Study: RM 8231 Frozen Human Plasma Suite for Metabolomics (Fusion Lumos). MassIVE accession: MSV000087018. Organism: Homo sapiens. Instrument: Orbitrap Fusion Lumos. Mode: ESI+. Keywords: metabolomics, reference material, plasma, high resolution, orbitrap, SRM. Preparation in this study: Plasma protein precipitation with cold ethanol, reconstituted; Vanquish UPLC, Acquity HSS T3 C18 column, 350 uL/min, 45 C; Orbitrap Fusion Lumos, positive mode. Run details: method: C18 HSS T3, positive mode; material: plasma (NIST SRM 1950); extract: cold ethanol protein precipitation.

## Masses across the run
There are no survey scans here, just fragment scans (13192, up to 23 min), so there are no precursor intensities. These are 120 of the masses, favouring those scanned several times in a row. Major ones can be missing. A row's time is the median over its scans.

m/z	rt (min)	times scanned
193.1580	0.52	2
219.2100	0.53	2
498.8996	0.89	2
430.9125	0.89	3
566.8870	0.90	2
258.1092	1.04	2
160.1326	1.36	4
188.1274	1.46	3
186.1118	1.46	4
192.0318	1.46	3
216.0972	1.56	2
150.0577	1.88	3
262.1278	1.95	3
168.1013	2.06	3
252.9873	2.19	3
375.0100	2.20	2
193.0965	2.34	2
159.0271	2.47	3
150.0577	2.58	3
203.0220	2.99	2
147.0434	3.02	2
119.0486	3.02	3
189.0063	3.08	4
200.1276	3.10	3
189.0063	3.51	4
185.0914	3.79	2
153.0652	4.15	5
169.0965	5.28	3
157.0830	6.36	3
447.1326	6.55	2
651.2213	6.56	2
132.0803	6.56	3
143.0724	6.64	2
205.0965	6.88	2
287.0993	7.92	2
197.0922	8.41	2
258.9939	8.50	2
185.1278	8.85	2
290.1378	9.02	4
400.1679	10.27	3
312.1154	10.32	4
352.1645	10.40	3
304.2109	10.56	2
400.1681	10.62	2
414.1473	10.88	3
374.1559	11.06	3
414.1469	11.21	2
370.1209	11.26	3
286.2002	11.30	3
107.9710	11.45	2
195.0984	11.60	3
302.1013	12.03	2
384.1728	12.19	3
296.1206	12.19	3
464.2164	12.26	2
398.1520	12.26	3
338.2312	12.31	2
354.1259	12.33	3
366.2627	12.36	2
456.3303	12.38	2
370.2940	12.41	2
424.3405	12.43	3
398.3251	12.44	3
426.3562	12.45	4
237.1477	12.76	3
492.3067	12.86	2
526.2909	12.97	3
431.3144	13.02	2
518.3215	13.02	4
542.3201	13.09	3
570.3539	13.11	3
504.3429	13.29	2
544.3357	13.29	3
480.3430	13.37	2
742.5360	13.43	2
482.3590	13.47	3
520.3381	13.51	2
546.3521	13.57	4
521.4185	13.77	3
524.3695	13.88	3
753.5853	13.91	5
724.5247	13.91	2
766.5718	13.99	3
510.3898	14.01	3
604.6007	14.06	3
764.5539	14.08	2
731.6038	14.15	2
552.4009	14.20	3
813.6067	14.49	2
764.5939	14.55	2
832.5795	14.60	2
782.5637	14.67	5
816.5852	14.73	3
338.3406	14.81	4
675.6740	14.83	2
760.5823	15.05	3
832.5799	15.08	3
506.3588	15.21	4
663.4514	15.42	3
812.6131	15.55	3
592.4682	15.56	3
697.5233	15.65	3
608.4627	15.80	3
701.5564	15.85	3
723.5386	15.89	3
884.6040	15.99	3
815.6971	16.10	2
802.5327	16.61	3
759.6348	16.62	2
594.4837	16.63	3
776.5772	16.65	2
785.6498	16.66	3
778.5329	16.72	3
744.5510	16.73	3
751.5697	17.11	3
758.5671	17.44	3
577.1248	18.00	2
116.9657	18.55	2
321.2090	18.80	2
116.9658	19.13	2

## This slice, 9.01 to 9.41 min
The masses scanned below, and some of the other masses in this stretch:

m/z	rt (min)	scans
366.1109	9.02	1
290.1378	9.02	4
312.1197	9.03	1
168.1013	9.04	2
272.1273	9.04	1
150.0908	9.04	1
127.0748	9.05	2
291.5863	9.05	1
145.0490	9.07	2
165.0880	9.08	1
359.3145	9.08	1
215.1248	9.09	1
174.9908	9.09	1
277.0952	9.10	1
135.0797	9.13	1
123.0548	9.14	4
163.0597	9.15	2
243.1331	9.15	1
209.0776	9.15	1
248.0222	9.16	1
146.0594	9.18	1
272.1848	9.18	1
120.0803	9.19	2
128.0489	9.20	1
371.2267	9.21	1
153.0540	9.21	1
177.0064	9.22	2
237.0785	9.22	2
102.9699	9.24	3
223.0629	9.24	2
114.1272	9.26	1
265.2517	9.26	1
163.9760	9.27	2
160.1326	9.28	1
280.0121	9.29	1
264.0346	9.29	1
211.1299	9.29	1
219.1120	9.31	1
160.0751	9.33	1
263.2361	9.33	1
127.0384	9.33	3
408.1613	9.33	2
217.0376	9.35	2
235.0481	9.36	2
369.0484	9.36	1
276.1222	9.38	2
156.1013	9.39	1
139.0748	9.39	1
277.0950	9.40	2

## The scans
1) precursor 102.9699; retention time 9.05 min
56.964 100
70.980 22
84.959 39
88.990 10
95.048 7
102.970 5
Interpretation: Likely calcium adduct ion: CaCH3O3+. Confidence 0.91.

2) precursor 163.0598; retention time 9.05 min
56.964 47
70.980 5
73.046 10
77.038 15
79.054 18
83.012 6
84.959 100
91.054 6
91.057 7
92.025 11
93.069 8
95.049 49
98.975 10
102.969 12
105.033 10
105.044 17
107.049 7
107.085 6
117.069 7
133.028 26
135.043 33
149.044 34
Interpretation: Ion formula probably C6H11O5+. Some main peaks are unassigned, so the spectrum may be mixed.

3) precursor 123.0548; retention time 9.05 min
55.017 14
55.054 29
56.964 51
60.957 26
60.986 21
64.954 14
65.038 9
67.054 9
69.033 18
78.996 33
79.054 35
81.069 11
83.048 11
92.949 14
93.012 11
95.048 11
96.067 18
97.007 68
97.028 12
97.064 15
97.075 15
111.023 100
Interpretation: Composition C6H7N2O+; not identified further. A better scan would help confirm this. Some main peaks are unassigned, so the spectrum may be mixed.

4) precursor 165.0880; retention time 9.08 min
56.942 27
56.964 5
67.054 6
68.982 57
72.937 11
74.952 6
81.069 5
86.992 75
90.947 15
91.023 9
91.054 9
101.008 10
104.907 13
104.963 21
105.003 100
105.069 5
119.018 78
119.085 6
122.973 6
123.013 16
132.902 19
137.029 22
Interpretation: Ion formula probably C10H13O2+. Some main peaks are unassigned, so the spectrum may be mixed.

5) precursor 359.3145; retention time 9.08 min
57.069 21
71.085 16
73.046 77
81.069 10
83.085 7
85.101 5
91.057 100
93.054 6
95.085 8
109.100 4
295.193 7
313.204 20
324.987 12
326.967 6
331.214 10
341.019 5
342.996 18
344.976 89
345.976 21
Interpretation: Composition C21H43O4+; not identified further. Some main peaks are unassigned, so the spectrum may be mixed.

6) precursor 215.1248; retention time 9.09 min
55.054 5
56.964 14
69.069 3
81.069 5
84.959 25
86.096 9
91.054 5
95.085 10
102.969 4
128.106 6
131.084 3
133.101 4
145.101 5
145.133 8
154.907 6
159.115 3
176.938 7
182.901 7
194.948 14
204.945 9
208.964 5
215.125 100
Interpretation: By mass alone: 145.133 C7H17N2O+, 86.096 C5H12N+. Possible markers: 86.096 (leucine or isoleucine immonium). No formula scored well. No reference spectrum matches.

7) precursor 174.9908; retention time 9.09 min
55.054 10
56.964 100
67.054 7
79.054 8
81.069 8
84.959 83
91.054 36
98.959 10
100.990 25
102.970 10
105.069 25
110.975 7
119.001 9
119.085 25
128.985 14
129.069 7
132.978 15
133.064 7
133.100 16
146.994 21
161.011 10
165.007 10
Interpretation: Neutral losses: CO to 146.994, CH2O2 to 128.985, C2H2O3 to 100.990. No formula scored well. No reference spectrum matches.

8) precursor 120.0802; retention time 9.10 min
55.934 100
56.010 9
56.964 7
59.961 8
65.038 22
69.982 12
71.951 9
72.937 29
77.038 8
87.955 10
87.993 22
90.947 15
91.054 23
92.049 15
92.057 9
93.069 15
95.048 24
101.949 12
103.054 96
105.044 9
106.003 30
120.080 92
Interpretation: Composition C8H10N+; not identified further.

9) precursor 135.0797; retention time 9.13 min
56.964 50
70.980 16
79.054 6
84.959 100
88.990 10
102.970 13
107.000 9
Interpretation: Ion formula probably C9H11O+. This ion alone may not settle the call. Some main peaks are unassigned, so the spectrum may be mixed.

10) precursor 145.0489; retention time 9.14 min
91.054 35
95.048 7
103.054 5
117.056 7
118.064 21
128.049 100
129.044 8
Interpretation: Ion formula probably C6H9O4+. A better scan would help confirm this. Some main peaks are unassigned, so the spectrum may be mixed.

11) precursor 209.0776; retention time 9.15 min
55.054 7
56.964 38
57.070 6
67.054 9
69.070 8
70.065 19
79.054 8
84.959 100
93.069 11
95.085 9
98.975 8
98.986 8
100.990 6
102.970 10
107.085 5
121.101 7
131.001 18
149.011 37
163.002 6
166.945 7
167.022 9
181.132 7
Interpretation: By mass alone: 107.085 C8H11+, 95.085 C7H11+, 93.069 C7H9+, 79.054 C6H7+, 70.065 C4H8N+, 69.070 C5H9+, 67.054 C5H7+, 57.070 C4H9+, 55.054 C4H7+. Possible markers: 70.065 (proline immonium). No formula scored well. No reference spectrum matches.

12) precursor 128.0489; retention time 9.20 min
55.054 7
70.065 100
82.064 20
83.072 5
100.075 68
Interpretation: No formula scored well. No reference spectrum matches.

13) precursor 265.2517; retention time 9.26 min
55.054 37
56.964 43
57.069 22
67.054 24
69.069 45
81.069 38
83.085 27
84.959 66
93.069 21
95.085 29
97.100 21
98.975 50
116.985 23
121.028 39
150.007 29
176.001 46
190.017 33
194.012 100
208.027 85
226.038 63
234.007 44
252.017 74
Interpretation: Composition C18H33O+; not identified further. A better scan would help confirm this. Some main peaks are unassigned, so the spectrum may be mixed.

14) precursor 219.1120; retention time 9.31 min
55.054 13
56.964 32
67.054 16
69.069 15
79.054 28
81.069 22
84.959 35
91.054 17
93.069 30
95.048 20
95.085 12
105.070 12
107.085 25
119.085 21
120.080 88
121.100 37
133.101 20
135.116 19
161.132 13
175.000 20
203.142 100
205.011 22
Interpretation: Ion formula probably C12H15N2O2+. The call may need more than this one scan. Confidence 0.66.
Candidates for C12H14N2O2 [M+H]+, with the chance of each: Cyclo(L-Phe-Ala), CC1NC(=O)C(Cc2ccccc2)NC1=O, p=0.12; none of these, p=0.88
Peaks: 55.054 C4H7+; 67.054 C5H7+; 69.069 C5H9+; 79.054 C6H7+; 81.069 C6H9+; 91.054 C7H7+; 93.069 C7H9+; 95.048 C6H7O+; 95.085 C7H11+; 105.070 C8H9+; 107.085 C8H11+; 119.085 C9H11+; 120.080 C8H10N+; 121.100 C9H13+; 133.101 C10H13+; 135.116 C10H15+

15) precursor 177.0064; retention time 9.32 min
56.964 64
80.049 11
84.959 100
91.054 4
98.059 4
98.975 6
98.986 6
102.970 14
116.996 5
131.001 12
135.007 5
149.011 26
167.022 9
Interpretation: Likely calcium adduct ion: CaC4H9O5+. Confidence 0.90.

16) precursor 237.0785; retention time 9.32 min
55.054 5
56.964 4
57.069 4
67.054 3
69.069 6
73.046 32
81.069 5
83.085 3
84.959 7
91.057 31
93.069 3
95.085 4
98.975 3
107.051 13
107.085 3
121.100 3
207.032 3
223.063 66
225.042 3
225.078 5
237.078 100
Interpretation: Likely siloxane background ion. Confidence 0.95.

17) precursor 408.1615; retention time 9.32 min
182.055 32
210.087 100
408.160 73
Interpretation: No formula scored well. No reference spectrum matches.

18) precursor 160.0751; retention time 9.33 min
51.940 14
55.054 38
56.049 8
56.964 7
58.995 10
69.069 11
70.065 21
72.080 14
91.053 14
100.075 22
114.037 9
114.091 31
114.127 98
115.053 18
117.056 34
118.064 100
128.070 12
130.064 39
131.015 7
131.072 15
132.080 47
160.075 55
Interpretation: Tentatively Indole-3-acetaldehyde, O=CCc1c[nH]c2ccccc12 (C10H9NO, [M+H]+). Confidence 0.58.
Candidates for C10H9NO [M+H]+, with the chance of each: Indole-3-acetaldehyde, O=CCc1c[nH]c2ccccc12, p=0.58; none of these, p=0.42
Peaks: 55.054 C4H7+; 56.049 C3H6N+; 91.053 C7H7+; 115.053 C9H7+; 117.056 C8H7N+•; 118.064 C8H8N+; 130.064 C9H8N+; 131.072 C9H9N+•; 132.080 C9H10N+; 160.075 C10H10NO+ precursor

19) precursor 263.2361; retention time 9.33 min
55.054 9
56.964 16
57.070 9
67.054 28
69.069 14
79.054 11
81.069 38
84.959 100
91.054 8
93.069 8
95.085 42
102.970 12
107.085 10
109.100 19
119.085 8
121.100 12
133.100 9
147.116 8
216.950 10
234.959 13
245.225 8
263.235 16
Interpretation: Composition C18H31O+; not identified further. Confidence 1.00.
Peaks: 55.054 C4H7+; 57.070 C4H9+; 67.054 C5H7+; 69.069 C5H9+; 79.054 C6H7+; 81.069 C6H9+; 91.054 C7H7+; 93.069 C7H9+; 95.085 C7H11+; 107.085 C8H11+; 109.100 C8H13+; 119.085 C9H11+; 121.100 C9H13+; 133.100 C10H13+; 147.116 C11H15+; 245.225 C18H29+; 263.235 C18H31O+ precursor

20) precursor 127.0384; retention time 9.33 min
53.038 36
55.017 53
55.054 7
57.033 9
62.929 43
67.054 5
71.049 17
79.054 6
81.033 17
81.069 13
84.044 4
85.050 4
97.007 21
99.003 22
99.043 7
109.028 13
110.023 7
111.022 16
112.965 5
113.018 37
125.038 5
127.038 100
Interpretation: Composition C6H7O3+; not identified further.

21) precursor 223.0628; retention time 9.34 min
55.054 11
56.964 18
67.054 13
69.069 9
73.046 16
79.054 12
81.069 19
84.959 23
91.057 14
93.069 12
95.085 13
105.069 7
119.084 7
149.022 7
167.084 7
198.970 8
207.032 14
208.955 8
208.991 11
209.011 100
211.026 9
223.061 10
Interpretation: By mass alone: 119.084 C9H11+, 105.069 C8H9+, 95.085 C7H11+, 93.069 C7H9+, 81.069 C6H9+, 79.054 C6H7+, 69.069 C5H9+, 67.054 C5H7+, 55.054 C4H7+. No formula scored well. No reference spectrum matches.

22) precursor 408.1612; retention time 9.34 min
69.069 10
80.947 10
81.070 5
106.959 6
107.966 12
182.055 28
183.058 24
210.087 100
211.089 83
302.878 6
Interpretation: By mass alone: 81.070 C6H9+, 69.069 C5H9+. No formula scored well. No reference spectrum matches.

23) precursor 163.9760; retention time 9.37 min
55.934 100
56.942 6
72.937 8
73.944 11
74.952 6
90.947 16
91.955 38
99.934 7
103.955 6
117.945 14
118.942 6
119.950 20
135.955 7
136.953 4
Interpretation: Likely inorganic or metal-containing ion. Confidence 0.80.

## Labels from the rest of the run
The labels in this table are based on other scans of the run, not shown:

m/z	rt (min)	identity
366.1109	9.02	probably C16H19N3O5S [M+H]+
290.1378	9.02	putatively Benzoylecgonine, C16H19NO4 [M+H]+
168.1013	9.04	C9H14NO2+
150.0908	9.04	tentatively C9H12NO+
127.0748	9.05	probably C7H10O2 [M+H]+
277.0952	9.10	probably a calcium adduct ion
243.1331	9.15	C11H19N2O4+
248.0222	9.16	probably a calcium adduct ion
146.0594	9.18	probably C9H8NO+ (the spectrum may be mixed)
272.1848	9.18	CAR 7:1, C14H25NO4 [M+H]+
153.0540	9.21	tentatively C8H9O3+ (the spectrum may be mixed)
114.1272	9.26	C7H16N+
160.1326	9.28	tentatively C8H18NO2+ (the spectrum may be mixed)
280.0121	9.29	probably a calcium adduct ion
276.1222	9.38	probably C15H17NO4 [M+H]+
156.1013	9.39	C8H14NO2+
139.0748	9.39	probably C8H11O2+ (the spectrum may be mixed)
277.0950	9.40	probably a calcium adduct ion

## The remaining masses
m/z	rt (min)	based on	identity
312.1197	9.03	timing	probably [M+Na]+ of the molecule that gives 290.1378 (putatively Benzoylecgonine)
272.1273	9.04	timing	probably [M+H-H2O]+ of the molecule that gives 290.1378 (putatively Benzoylecgonine)
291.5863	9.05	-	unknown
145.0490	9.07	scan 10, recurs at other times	tentatively C6H9O4+ (the spectrum may be mixed) (perhaps background, or a peak's tail)
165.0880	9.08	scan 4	tentatively C10H13O2+ (the spectrum may be mixed)
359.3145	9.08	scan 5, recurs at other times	probably C21H43O4+ (the spectrum may be mixed) (perhaps background, or a peak's tail)
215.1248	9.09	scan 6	unknown
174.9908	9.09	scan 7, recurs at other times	unknown (perhaps background, or a peak's tail)
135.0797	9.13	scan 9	tentatively C9H11O+ (the spectrum may be mixed)
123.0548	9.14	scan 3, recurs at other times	probably C6H7N2O+ (the spectrum may be mixed) (perhaps background, or a peak's tail)
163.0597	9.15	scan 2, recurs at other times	tentatively C6H11O5+ (the spectrum may be mixed) (perhaps background, or a peak's tail)
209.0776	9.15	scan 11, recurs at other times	unknown (perhaps background, or a peak's tail)
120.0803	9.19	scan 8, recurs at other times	probably C8H10N+ (perhaps background, or a peak's tail)
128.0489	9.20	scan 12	unknown
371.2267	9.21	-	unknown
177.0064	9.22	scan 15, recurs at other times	probably a calcium adduct ion (perhaps background, or a peak's tail)
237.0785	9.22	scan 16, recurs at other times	probably a siloxane background ion (perhaps background, or a peak's tail)
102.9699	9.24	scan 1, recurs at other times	probably a calcium adduct ion (perhaps background, or a peak's tail)
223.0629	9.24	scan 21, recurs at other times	unknown (perhaps background, or a peak's tail)
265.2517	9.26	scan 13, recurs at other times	probably C18H33O+ (the spectrum may be mixed) (perhaps background, or a peak's tail)
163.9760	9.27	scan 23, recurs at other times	probably an inorganic or metal-containing ion (perhaps background, or a peak's tail)
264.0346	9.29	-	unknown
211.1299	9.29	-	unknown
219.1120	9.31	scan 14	tentatively C12H15N2O2+
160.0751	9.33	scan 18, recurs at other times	tentatively Indole-3-acetaldehyde, C10H9NO [M+H]+ (perhaps background, or a peak's tail)
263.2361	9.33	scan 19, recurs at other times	C18H31O+ (perhaps background, or a peak's tail)
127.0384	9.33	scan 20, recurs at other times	probably C6H7O3+ (perhaps background, or a peak's tail)
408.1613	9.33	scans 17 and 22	unknown
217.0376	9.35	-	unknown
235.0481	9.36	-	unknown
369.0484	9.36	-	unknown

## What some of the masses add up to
- At 9.02 min, 3 masses probably come from one molecule, putatively Benzoylecgonine (C16H19NO4): 290.1378 [M+H]+, 312.1197 [M+Na]+ and 272.1273 [M+H-H2O]+.